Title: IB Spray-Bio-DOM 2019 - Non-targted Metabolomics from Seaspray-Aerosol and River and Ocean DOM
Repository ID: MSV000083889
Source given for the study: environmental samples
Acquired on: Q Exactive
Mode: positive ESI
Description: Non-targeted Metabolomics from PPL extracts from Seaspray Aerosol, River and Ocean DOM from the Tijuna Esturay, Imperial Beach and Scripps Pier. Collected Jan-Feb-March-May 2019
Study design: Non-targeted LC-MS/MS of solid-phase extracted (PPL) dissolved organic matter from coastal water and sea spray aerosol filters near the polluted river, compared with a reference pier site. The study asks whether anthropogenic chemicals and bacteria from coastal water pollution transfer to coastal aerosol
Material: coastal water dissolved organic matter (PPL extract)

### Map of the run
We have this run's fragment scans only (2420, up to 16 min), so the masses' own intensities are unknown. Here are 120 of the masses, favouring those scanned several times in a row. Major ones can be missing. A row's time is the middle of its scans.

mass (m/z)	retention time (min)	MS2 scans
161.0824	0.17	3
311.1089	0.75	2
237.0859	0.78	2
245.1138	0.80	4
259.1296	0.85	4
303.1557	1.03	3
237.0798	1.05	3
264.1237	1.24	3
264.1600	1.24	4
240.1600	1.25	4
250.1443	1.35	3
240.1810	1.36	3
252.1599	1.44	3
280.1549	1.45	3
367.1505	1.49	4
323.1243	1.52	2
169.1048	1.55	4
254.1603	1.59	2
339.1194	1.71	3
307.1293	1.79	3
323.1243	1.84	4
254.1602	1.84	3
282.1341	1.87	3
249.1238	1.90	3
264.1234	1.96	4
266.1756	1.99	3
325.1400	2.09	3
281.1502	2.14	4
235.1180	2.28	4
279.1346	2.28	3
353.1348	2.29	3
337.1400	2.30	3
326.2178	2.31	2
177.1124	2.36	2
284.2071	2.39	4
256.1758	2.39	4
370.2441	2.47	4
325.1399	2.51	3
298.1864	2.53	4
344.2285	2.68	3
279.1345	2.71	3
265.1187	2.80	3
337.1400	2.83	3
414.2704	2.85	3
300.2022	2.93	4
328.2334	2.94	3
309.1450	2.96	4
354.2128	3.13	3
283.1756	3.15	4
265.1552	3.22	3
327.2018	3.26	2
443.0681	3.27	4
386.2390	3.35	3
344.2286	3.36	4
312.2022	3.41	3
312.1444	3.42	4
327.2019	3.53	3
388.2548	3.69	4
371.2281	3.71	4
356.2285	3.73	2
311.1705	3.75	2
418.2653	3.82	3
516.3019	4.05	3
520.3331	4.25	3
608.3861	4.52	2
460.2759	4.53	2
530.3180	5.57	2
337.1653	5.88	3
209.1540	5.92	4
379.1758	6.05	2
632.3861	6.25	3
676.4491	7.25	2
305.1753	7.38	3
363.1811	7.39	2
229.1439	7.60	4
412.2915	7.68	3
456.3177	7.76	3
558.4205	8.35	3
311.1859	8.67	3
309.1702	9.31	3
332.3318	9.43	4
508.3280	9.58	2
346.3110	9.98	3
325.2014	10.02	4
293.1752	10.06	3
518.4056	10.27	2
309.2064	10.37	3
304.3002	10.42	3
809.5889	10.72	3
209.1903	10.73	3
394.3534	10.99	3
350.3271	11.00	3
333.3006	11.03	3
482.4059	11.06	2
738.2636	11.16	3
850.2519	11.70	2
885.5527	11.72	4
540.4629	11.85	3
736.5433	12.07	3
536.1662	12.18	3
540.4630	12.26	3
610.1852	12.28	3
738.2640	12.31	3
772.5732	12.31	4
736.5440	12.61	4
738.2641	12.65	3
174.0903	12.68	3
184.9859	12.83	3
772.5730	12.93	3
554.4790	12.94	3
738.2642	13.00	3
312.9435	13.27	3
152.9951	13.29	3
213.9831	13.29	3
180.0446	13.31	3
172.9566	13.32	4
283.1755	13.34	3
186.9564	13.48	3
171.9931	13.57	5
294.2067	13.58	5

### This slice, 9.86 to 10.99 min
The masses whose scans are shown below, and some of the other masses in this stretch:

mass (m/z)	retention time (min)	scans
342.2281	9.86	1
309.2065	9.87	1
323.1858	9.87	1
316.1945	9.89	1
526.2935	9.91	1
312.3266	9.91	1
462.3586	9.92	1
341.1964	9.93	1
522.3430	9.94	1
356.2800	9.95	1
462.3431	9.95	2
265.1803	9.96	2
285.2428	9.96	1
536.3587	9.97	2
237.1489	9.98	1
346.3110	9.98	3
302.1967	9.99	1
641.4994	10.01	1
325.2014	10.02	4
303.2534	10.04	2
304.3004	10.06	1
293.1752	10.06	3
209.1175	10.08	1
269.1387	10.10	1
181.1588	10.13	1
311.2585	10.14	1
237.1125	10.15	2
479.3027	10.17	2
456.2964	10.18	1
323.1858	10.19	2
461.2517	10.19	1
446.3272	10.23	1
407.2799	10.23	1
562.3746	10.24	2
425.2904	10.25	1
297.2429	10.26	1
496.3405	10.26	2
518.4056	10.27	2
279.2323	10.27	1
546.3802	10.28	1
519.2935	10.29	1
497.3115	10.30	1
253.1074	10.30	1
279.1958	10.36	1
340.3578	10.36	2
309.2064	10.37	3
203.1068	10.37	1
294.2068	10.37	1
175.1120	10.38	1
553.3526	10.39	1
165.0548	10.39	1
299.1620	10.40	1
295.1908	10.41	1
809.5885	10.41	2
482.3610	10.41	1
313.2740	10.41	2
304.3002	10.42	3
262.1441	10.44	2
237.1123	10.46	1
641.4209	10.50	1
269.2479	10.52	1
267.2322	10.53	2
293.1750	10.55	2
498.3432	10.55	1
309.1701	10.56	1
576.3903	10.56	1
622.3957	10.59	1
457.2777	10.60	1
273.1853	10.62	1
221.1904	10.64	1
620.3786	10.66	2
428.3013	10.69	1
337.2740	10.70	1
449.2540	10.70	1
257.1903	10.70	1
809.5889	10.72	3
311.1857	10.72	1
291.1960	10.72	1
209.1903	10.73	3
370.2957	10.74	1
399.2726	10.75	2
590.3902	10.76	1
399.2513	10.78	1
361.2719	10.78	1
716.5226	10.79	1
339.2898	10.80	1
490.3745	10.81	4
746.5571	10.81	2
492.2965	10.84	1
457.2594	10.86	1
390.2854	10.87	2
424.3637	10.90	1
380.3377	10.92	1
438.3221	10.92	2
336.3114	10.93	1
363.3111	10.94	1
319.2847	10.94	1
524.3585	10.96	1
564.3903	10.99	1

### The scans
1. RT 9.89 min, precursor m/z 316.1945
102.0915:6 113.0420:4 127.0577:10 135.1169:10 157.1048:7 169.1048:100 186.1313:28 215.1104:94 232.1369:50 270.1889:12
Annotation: C16H30NO3S+; most likely C16H29NO3S as [M+H]+. No structure assigned. Confidence 0.94.
Assigned peaks: 102.0915 = C5H12NO+; 113.0420 = C6H9S+; 127.0577 = C7H11S+; 135.1169 = C10H15+; 157.1048 = C9H17S+; 169.1048 = C10H17S+; 186.1313 = C10H20NS+; 215.1104 = C11H19O2S+; 232.1369 = C11H22NO2S+; 270.1889 = C15H28NOS+

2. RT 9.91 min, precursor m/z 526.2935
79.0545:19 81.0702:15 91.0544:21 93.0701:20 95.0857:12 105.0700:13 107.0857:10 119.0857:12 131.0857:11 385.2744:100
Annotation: LPE 22:6, C27H44NO7P, [M+H]+; lysophosphatidylethanolamine by its class-specific fragments.
Assigned peaks: 79.0545 = C6H7+; 81.0702 = C6H9+; 91.0544 = C7H7+; 93.0701 = C7H9+; 95.0857 = C7H11+; 105.0700 = C8H9+; 107.0857 = C8H11+; 119.0857 = C9H11+; 131.0857 = C10H11+; 385.2744 = C25H37O3+

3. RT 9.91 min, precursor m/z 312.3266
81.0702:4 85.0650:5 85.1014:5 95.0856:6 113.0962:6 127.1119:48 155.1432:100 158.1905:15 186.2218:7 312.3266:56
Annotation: Composition C20H42NO+; not identified further. Confidence 0.99.
Assigned peaks: 85.0650 = C5H9O+; 85.1014 = C6H13+; 95.0856 = C7H11+; 113.0962 = C7H13O+; 127.1119 = C8H15O+; 155.1432 = C10H19O+; 158.1905 = C10H24N+; 186.2218 = C12H28N+; 312.3266 = precursor

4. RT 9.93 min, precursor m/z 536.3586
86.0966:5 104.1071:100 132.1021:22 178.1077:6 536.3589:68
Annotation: Tentative composition C30H50NO7+. Another ion of the same compound would help confirm this. Confidence 0.77.
Assigned peaks: 86.0966 = C5H12N+; 104.1071 = C5H14NO+; 132.1021 = C6H14NO2+; 178.1077 = C7H16NO4+; 536.3589 = precursor

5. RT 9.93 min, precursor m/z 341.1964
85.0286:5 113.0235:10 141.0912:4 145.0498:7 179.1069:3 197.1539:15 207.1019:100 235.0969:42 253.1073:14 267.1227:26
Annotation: C18H29O6+; most likely C18H28O6 as [M+H]+. No structure assigned. Confidence 0.90.
Assigned peaks: 85.0286 = C4H5O2+; 113.0235 = C5H5O3+; 145.0498 = C6H9O4+; 197.1539 = C12H21O2+; 207.1019 = C12H15O3+; 253.1073 = C13H17O5+; 267.1227 = C14H19O5+

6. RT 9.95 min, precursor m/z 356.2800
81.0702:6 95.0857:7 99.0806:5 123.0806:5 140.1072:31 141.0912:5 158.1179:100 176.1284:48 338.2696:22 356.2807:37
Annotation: Composition C20H38NO4+; not identified further. Confidence 1.00.
Assigned peaks: 81.0702 = C6H9+; 95.0857 = C7H11+; 99.0806 = C6H11O+; 123.0806 = C8H11O+; 140.1072 = C8H14NO+; 141.0912 = C8H13O2+; 158.1179 = C8H16NO2+; 176.1284 = C8H18NO3+; 338.2696 = C20H36NO3+; 356.2807 = precursor

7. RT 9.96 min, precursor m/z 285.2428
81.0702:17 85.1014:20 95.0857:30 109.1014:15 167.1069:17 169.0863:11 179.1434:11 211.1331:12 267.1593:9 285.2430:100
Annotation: Composition C17H33O3+; not identified further. Confidence 1.00.
Assigned peaks: 81.0702 = C6H9+; 85.1014 = C6H13+; 95.0857 = C7H11+; 109.1014 = C8H13+; 285.2430 = precursor

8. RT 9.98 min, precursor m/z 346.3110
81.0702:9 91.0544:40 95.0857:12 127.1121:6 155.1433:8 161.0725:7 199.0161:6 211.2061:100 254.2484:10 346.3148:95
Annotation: Formula candidates: C23H40NO+ 0.87. If right, neutral C23H39NO, [M+H]+. If C23H40NO+: assigned product ions: 254.2484 C16H32NO+, 211.2061 C14H27O+, 155.1433 C10H19O+, 127.1121 C8H15O+, 95.0857 C7H11+, 91.0544 C7H7+, 81.0702 C6H9+.

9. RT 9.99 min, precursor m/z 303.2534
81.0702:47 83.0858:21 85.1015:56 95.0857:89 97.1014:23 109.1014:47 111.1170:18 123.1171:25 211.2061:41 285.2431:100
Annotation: C17H34O4, [M+H]+: MG 14:0 or an isomer (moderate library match). (monoacylglycerol).
Assigned peaks: 81.0702 = C6H9+; 83.0858 = C6H11+; 85.1015 = C6H13+; 95.0857 = C7H11+; 97.1014 = C7H13+; 109.1014 = C8H13+; 111.1170 = C8H15+; 123.1171 = C9H15+; 211.2061 = C14H27O+; 285.2431 = C17H33O3+

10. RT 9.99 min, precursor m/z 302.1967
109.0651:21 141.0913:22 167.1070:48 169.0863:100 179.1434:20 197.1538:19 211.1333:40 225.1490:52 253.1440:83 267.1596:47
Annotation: Composition C15H28NO5+; not identified further. Confidence 1.00.
Assigned peaks: 109.0651 = C7H9O+; 141.0913 = C8H13O2+; 167.1070 = C10H15O2+; 169.0863 = C9H13O3+; 179.1434 = C12H19O+; 197.1538 = C12H21O2+; 211.1333 = C12H19O3+; 225.1490 = C13H21O3+; 253.1440 = C14H21O4+; 267.1596 = C15H23O4+

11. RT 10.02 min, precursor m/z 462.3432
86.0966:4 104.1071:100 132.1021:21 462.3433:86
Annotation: [M+H]+ of C24H47NO7; a weak lead is LDGCC 14:0, CCCCCCCCCCCCCC(=O)OCC(O)COC(OCC[N+](C)(C)C)C(=O)[O-] or something close to it. Confidence 0.63.
Assigned peaks: 104.1071 = C5H14NO+; 132.1021 = C6H14NO2+; 462.3433 = precursor

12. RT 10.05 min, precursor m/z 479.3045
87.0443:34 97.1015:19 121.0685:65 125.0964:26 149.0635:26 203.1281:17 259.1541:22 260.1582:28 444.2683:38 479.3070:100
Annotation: Losses from the precursor: H2O + NH3 to 444.2683. Low-mass fragments fit 125.0964 C8H13O+, 97.1015 C7H13+, 87.0443 C4H7O2+.

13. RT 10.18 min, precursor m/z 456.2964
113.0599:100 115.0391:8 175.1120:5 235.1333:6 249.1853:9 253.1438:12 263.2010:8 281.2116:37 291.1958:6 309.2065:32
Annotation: Composition C24H42NO7+; not identified further. Confidence 0.99.
Assigned peaks: 113.0599 = C6H9O2+; 115.0391 = C5H7O3+; 175.1120 = C12H15O+; 235.1333 = C14H19O3+; 249.1853 = C16H25O2+; 253.1438 = C14H21O4+; 263.2010 = C17H27O2+; 281.2116 = C17H29O3+; 291.1958 = C18H27O3+; 309.2065 = C18H29O4+

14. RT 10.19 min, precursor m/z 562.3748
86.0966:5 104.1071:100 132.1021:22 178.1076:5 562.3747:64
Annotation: [M+H]+ of C32H51NO7; a weak lead is LDGCC 22:6, CCC=CCC=CCC=CCC=CCC=CCC=CCCC(=O)OCC(O)COC(OCC[N+](C)(C)C)C(=O)[O-] or something close to it. Confidence 0.67. Likely class: Glycerolipids.
Assigned peaks: 86.0966 = C5H12N+; 104.1071 = C5H14NO+; 132.1021 = C6H14NO2+; 178.1076 = C7H16NO4+; 562.3747 = precursor

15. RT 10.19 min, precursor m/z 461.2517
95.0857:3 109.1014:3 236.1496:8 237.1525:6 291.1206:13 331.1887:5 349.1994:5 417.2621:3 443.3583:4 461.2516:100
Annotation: Tentative composition C24H38NaO7+. Confidence 0.81.
Assigned peaks: 95.0857 = C7H11+; 109.1014 = C8H13+; 291.1206 = C14H20NaO5+; 331.1887 = C18H28NaO4+; 349.1994 = C18H30NaO5+; 417.2621 = C23H38NaO5+; 461.2516 = precursor

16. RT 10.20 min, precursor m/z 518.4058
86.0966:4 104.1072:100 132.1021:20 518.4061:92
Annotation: [M+H]+ of C28H55NO7; a weak lead is LDGCC 18:0, CCCCCCCCCCCCCCCCCC(=O)OCC(O)COC(OCC[N+](C)(C)C)C(=O)[O-] or something close to it. Confidence 0.61.
Assigned peaks: 86.0966 = C5H12N+; 104.1072 = C5H14NO+; 132.1021 = C6H14NO2+; 518.4061 = precursor

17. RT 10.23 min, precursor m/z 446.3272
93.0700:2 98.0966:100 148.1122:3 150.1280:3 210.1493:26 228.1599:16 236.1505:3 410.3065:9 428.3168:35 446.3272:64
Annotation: Composition C27H44NO4+; not identified further. Confidence 1.00. Likely class: Steroids and steroid derivatives.
Assigned peaks: 98.0966 = C6H12N+; 210.1493 = C12H20NO2+; 228.1599 = C12H22NO3+; 410.3065 = C27H40NO2+; 428.3168 = C27H42NO3+; 446.3272 = precursor

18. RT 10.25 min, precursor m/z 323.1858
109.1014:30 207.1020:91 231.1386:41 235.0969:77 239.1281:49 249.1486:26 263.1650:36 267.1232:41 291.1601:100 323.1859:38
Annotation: C18H27O5+; most likely C18H26O5 as [M+H]+. No structure assigned. Confidence 0.84.
Assigned peaks: 109.1014 = C8H13+; 207.1020 = C12H15O3+; 231.1386 = C15H19O2+; 235.0969 = C13H15O4+; 239.1281 = C13H19O4+; 249.1486 = C15H21O3+; 263.1650 = C16H23O3+; 267.1232 = C14H19O5+; 291.1601 = C17H23O4+; 323.1859 = precursor

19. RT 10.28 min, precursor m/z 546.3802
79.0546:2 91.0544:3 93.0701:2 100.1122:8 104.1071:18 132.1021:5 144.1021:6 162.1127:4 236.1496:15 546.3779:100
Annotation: lyso-DGTS or lyso-DGTA betaine lipid; LDGTS 22:6; C32H51NO6; [M+H]+.
Assigned peaks: 79.0546 = C6H7+; 91.0544 = C7H7+; 93.0701 = C7H9+; 100.1122 = C6H14N+; 132.1021 = C6H14NO2+; 144.1021 = C7H14NO2+; 162.1127 = C7H16NO3+; 236.1496 = C10H22NO5+; 546.3779 = precursor

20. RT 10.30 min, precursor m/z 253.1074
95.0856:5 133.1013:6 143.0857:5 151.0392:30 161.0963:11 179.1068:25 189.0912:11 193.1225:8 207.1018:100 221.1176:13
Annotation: Composition C13H17O5+; not identified further. Confidence 1.00.
Assigned peaks: 95.0856 = C7H11+; 133.1013 = C10H13+; 143.0857 = C11H11+; 151.0392 = C8H7O3+; 161.0963 = C11H13O+; 179.1068 = C11H15O2+; 189.0912 = C12H13O2+; 207.1018 = C12H15O3+

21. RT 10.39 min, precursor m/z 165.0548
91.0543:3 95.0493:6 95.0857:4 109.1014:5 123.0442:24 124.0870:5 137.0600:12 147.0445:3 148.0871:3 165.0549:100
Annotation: Composition C9H9O3+; not identified further. Confidence 1.00.
Assigned peaks: 91.0543 = C7H7+; 95.0493 = C6H7O+; 123.0442 = C7H7O2+; 137.0600 = C8H9O2+; 147.0445 = C9H7O2+; 165.0549 = precursor

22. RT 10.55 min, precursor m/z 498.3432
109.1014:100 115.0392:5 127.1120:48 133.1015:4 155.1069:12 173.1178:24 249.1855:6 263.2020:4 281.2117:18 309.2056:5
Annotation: C27H48NO7+; most likely C27H44O7 as [M+NH4]+. No structure assigned. Confidence 0.85.
Assigned peaks: 109.1014 = C8H13+; 115.0392 = C5H7O3+; 127.1120 = C8H15O+; 133.1015 = C10H13+; 155.1069 = C9H15O2+; 173.1178 = C9H17O3+; 249.1855 = C16H25O2+; 263.2020 = C17H27O2+; 281.2117 = C17H29O3+

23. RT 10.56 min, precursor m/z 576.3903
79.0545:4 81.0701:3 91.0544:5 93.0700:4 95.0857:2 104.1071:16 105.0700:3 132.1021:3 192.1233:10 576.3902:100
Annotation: Composition C33H54NO7+; not identified further. Confidence 0.99.
Assigned peaks: 79.0545 = C6H7+; 81.0701 = C6H9+; 91.0544 = C7H7+; 93.0700 = C7H9+; 95.0857 = C7H11+; 104.1071 = C5H14NO+; 105.0700 = C8H9+; 132.1021 = C6H14NO2+; 192.1233 = C8H18NO4+; 576.3902 = precursor

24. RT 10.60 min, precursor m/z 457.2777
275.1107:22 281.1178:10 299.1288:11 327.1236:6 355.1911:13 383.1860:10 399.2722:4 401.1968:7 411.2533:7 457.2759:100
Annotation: Tentative composition C22H42NaO8+.

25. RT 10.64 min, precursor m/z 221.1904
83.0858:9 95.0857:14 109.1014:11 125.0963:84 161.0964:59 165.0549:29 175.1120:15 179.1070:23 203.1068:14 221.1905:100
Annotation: C15H25O+; most likely C15H24O as [M+H]+. No structure assigned.

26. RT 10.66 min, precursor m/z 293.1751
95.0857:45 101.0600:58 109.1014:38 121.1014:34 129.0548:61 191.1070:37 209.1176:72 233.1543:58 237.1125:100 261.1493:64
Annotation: Composition C17H25O4+; not identified further. Confidence 0.97.
Assigned peaks: 95.0857 = C7H11+; 101.0600 = C5H9O2+; 109.1014 = C8H13+; 121.1014 = C9H13+; 129.0548 = C6H9O3+; 191.1070 = C12H15O2+; 209.1176 = C12H17O3+; 233.1543 = C15H21O2+; 237.1125 = C13H17O4+; 261.1493 = C16H21O3+

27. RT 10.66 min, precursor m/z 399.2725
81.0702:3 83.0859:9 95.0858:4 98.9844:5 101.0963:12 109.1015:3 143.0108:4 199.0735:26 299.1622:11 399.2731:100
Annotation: Tentative composition C20H40NaO6+. Another ion of the same compound would help confirm this. Confidence 0.60.
Assigned peaks: 81.0702 = C6H9+; 83.0859 = C6H11+; 95.0858 = C7H11+; 101.0963 = C6H13O+; 109.1015 = C8H13+; 399.2731 = precursor

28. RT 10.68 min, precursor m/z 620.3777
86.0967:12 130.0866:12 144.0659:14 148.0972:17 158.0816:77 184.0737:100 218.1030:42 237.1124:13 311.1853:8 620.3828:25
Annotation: Low-mass fragments fit 158.0816 C7H12NO3+, 148.0972 C6H14NO3+, 144.0659 C6H10NO3+, 130.0866 C6H12NO2+, 86.0967 C5H12N+. Formula candidates: C27H59NO12P+ 0.11.

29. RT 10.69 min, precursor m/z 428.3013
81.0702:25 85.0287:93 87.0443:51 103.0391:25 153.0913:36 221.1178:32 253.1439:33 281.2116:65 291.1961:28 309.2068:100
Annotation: C23H42NO6+; most likely C23H38O6 as [M+NH4]+. No structure assigned. Confidence 0.77.
Assigned peaks: 81.0702 = C6H9+; 85.0287 = C4H5O2+; 87.0443 = C4H7O2+; 103.0391 = C4H7O3+; 153.0913 = C9H13O2+; 221.1178 = C13H17O3+; 253.1439 = C14H21O4+; 281.2116 = C17H29O3+; 309.2068 = C18H29O4+

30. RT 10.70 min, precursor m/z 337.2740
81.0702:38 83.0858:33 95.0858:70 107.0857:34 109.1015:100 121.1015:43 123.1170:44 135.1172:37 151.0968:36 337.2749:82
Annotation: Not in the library, but it fragments like FA 20:2 offset by +27.9949 = +CO. So [M+H]+ of C21H36O3. The formula is firmer than the structure.
Assigned peaks: 81.0702 = C6H9+; 83.0858 = C6H11+; 95.0858 = C7H11+; 107.0857 = C8H11+; 109.1015 = C8H13+; 121.1015 = C9H13+; 123.1170 = C9H15+; 135.1172 = C10H15+; 337.2749 = precursor

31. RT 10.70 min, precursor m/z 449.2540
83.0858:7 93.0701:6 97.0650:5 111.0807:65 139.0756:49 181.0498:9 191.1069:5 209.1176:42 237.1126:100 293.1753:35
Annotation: Composition C25H37O7+; not identified further. Confidence 0.97.
Assigned peaks: 83.0858 = C6H11+; 93.0701 = C7H9+; 97.0650 = C6H9O+; 111.0807 = C7H11O+; 139.0756 = C8H11O2+; 181.0498 = C9H9O4+; 191.1069 = C12H15O2+; 209.1176 = C12H17O3+; 237.1126 = C13H17O4+; 293.1753 = C17H25O4+

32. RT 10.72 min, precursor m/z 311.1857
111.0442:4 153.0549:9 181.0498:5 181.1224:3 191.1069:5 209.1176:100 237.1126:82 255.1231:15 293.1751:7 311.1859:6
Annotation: C17H27O5+; most likely C17H26O5 as [M+H]+. No structure assigned. Confidence 0.83.
Assigned peaks: 111.0442 = C6H7O2+; 153.0549 = C8H9O3+; 181.0498 = C9H9O4+; 191.1069 = C12H15O2+; 209.1176 = C12H17O3+; 237.1126 = C13H17O4+; 255.1231 = C13H19O5+; 293.1751 = C17H25O4+; 311.1859 = precursor

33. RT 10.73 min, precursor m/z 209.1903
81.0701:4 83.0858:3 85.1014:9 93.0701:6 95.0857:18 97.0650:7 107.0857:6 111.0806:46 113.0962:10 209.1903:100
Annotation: Composition C14H25O+; not identified further. Confidence 1.00.
Assigned peaks: 81.0701 = C6H9+; 83.0858 = C6H11+; 85.1014 = C6H13+; 93.0701 = C7H9+; 95.0857 = C7H11+; 97.0650 = C6H9O+; 107.0857 = C8H11+; 111.0806 = C7H11O+; 113.0962 = C7H13O+; 209.1903 = precursor

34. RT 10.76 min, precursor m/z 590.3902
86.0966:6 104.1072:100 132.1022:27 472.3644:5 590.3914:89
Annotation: Low-mass fragments fit 132.1022 C6H14NO2+, 104.1072 C5H14NO+, 86.0966 C5H12N+. Possible markers: 104.1072 (choline). Formula candidates: C30H56NO10+ 0.77.

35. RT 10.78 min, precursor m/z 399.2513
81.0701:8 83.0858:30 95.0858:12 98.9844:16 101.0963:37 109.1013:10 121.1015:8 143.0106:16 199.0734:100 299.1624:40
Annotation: Likely Tri(butoxyethyl)phosphate, CCCCOCCOP(=O)(OCCOCCCC)OCCOCCCC (C18H39O7P, [M+H]+). Confidence 0.90. Likely class: Organic phosphoric acids and derivatives.
Candidates for C18H39O7P [M+H]+, with the chance of each: 90% Tri(butoxyethyl)phosphate, CCCCOCCOP(=O)(OCCOCCCC)OCCOCCCC; 10% not listed
Assigned peaks: 81.0701 = C6H9+; 83.0858 = C6H11+; 95.0858 = C7H11+; 98.9844 = H4O4P+; 101.0963 = C6H13O+; 109.1013 = C8H13+; 121.1015 = C9H13+; 143.0106 = C2H8O5P+; 199.0734 = C6H16O5P+; 299.1624 = C12H28O6P+

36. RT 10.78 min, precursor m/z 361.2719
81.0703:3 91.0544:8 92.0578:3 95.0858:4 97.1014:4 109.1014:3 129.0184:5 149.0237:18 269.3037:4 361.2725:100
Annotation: Composition C21H38NaO3+; not identified further. Another ion of the same compound would help confirm this.

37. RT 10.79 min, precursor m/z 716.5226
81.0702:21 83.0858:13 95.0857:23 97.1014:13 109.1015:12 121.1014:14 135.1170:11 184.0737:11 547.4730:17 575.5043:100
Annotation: Composition C39H75NO8P+; not identified further. Confidence 1.00. Likely class: Glycerophospholipids.
Assigned peaks: 81.0702 = C6H9+; 83.0858 = C6H11+; 95.0857 = C7H11+; 97.1014 = C7H13+; 109.1015 = C8H13+; 121.1014 = C9H13+; 135.1170 = C10H15+; 184.0737 = C5H15NO4P+; 547.4730 = C35H63O4+; 575.5043 = C37H67O4+

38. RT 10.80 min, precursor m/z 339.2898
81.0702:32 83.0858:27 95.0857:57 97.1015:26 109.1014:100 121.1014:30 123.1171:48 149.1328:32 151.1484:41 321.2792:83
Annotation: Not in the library, but it fragments like FA 18:2 offset by +58.0419 = +C3H6O. Likely C21H38O3, observed as [M+H]+. The formula is firmer than the structure.
Assigned peaks: 81.0702 = C6H9+; 83.0858 = C6H11+; 95.0857 = C7H11+; 97.1015 = C7H13+; 109.1014 = C8H13+; 121.1014 = C9H13+; 123.1171 = C9H15+; 149.1328 = C11H17+; 151.1484 = C11H19+; 321.2792 = C21H37O2+

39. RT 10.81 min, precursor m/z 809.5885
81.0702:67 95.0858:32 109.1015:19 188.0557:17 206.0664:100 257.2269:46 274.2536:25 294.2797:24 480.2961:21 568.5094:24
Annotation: Low-mass fragments fit 109.1015 C8H13+, 95.0858 C7H11+, 81.0702 C6H9+.

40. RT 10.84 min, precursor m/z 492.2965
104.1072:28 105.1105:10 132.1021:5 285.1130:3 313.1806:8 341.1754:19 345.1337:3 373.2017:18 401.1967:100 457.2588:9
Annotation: Tentative composition C27H42NO7+. Some main peaks are unassigned, so the spectrum may be mixed.

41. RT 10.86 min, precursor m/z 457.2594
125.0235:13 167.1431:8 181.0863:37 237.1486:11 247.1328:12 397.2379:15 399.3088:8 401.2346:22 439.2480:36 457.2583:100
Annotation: Composition C27H37O6+; not identified further. Confidence 0.97.
Assigned peaks: 125.0235 = C6H5O3+; 167.1431 = C11H19O+; 181.0863 = C10H13O3+; 237.1486 = C14H21O3+; 247.1328 = C15H19O3+; 397.2379 = C25H33O4+; 439.2480 = C27H35O5+; 457.2583 = precursor

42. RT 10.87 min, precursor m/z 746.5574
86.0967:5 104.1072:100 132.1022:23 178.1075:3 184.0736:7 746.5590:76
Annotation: C44H76NO8+; most likely C44H75NO8 as [M+H]+. No structure assigned. Confidence 0.99. Likely class: Glycerolipids.
Assigned peaks: 86.0967 = C5H12N+; 104.1072 = C5H14NO+; 132.1022 = C6H14NO2+; 746.5590 = precursor

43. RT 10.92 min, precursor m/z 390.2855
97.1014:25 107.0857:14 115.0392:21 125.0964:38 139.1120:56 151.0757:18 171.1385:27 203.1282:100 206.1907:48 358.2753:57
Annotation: Composition C20H40NO6+; not identified further. Confidence 1.00. Likely class: Fatty Acyls.
Assigned peaks: 97.1014 = C7H13+; 107.0857 = C8H11+; 115.0392 = C5H7O3+; 125.0964 = C8H13O+; 139.1120 = C9H15O+; 151.0757 = C9H11O2+; 171.1385 = C10H19O2+; 203.1282 = C10H19O4+; 206.1907 = C14H24N+

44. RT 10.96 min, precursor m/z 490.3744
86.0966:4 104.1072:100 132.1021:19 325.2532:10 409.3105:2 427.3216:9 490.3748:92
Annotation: Likely LDGCC 16:0, CCCCCCCCCCCCCCCC(=O)OCC(O)COC(OCC[N+](C)(C)C)C(=O)[O-] or a close isomer (C26H51NO7, [M+H]+). Confidence 0.82.
Assigned peaks: 104.1072 = C5H14NO+; 132.1021 = C6H14NO2+; 490.3748 = precursor

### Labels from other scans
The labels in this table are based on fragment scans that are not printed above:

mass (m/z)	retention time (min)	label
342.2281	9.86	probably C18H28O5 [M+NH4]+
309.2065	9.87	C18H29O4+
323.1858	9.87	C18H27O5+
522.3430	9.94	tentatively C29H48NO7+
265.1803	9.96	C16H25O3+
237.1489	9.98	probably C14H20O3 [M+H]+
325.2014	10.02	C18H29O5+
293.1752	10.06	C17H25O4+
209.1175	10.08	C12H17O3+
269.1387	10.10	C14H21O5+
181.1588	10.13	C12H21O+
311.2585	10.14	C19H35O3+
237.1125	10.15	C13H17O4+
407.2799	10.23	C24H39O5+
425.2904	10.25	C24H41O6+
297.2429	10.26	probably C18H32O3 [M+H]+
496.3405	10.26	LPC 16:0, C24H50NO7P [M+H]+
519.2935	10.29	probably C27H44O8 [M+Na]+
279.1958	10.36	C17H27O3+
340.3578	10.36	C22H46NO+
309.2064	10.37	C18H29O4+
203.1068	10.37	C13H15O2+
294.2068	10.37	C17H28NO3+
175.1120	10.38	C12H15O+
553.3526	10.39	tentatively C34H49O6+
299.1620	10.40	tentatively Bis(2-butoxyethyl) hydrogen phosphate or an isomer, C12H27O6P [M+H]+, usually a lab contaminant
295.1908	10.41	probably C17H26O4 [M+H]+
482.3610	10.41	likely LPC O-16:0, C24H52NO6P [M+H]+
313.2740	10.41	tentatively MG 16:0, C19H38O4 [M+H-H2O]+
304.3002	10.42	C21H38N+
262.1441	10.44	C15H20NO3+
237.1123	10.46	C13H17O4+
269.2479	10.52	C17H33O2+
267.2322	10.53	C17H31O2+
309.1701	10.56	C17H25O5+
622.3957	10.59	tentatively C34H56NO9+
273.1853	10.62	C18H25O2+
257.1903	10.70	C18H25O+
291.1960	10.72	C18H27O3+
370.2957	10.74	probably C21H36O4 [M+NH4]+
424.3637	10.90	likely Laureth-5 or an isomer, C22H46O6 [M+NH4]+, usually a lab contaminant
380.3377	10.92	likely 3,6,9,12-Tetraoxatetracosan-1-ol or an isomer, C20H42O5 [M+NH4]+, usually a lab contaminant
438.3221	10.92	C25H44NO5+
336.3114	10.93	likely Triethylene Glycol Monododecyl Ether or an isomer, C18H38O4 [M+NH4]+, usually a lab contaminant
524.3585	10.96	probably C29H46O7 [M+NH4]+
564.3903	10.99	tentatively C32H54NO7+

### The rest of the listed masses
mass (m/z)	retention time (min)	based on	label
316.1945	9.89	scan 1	probably C16H29NO3S [M+H]+
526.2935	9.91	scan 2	LPE 22:6, C27H44NO7P [M+H]+
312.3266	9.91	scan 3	C20H42NO+
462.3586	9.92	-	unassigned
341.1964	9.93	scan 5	probably C18H28O6 [M+H]+
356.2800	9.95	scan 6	C20H38NO4+
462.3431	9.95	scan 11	tentatively LDGCC 14:0 or an isomer, C24H47NO7 [M+H]+
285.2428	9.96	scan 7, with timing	probably [M+H-H2O]+ of the molecule that gives 303.2534 (tentatively MG 14:0 or an isomer)
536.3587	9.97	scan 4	tentatively C30H50NO7+
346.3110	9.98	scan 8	unassigned
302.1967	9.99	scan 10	C15H28NO5+
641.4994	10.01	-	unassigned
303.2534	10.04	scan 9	tentatively MG 14:0 or an isomer, C17H34O4 [M+H]+
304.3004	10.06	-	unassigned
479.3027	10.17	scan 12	unassigned
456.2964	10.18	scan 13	C24H42NO7+
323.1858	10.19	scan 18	probably C18H26O5 [M+H]+
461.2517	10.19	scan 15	tentatively C24H38NaO7+
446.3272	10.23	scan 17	C27H44NO4+
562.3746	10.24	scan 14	tentatively LDGCC 22:6 or an isomer, C32H51NO7 [M+H]+
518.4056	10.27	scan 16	tentatively LDGCC 18:0 or an isomer, C28H55NO7 [M+H]+
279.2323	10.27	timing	probably [M+H-H2O]+ of the molecule that gives 297.2429 (C18H32O3)
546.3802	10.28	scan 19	LDGTS 22:6, C32H51NO6 [M+H]+
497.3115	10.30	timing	probably [M+H]+ of the molecule that gives 519.2935 (C27H44O8)
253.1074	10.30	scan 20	C13H17O5+
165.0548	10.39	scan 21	C9H9O3+
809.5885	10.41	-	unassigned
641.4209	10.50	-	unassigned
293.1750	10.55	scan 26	C17H25O4+
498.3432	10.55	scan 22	probably C27H44O7 [M+NH4]+
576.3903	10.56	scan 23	C33H54NO7+
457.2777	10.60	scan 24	tentatively C22H42NaO8+
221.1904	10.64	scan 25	probably C15H24O [M+H]+
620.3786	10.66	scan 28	unassigned
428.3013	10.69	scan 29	probably C23H38O6 [M+NH4]+
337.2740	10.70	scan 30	probably C21H36O3 [M+H]+
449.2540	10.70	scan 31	C25H37O7+
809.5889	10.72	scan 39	unassigned
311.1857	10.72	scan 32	probably C17H26O5 [M+H]+
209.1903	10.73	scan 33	C14H25O+
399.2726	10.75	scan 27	tentatively C20H40NaO6+
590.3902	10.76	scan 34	unassigned
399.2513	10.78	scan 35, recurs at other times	likely Tri(butoxyethyl)phosphate, C18H39O7P [M+H]+, usually a lab contaminant (perhaps background, or a peak's tail)
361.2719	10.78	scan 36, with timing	probably [M+Na]+ of the molecule that gives 339.2898 (C21H38O3)
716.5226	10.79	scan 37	C39H75NO8P+
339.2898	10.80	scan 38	probably C21H38O3 [M+H]+
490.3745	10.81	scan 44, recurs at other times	likely LDGCC 16:0 or an isomer, C26H51NO7 [M+H]+ (perhaps background, or a peak's tail)
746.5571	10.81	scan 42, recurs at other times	probably C44H75NO8 [M+H]+ (perhaps background, or a peak's tail)
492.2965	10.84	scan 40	tentatively C27H42NO7+ (the spectrum may be mixed)
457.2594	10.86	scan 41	C27H37O6+
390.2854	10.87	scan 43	C20H40NO6+
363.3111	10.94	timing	probably [M+H]+ of the molecule that gives 380.3377 (likely 3,6,9,12-Tetraoxatetracosan-1-ol or an isomer), usually a lab contaminant
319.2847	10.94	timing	probably [M+H]+ of the molecule that gives 336.3114 (likely Triethylene Glycol Monododecyl Ether or an isomer), usually a lab contaminant

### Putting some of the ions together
- At 10.04 min, 2 masses probably come from one molecule, tentatively MG 14:0 or an isomer (C17H34O4): 303.2534 [M+H]+ and 285.2428 [M+H-H2O]+.
- At 10.26 min, 2 masses probably come from one molecule, C18H32O3: 297.2429 [M+H]+ and 279.2323 [M+H-H2O]+.
- At 10.29 min, 2 masses probably come from one molecule, C27H44O8: 519.2935 [M+Na]+ and 497.3115 [M+H]+.
- At 10.80 min, 2 masses probably come from one molecule, C21H38O3: 339.2898 [M+H]+ and 361.2719 [M+Na]+.
- At 10.92 min, 2 masses probably come from one molecule, likely 3,6,9,12-Tetraoxatetracosan-1-ol or an isomer (C20H42O5), usually a lab contaminant: 380.3377 [M+NH4]+ and 363.3111 [M+H]+.
- At 10.93 min, 2 masses probably come from one molecule, likely Triethylene Glycol Monododecyl Ether or an isomer (C18H38O4), usually a lab contaminant: 336.3114 [M+NH4]+ and 319.2847 [M+H]+.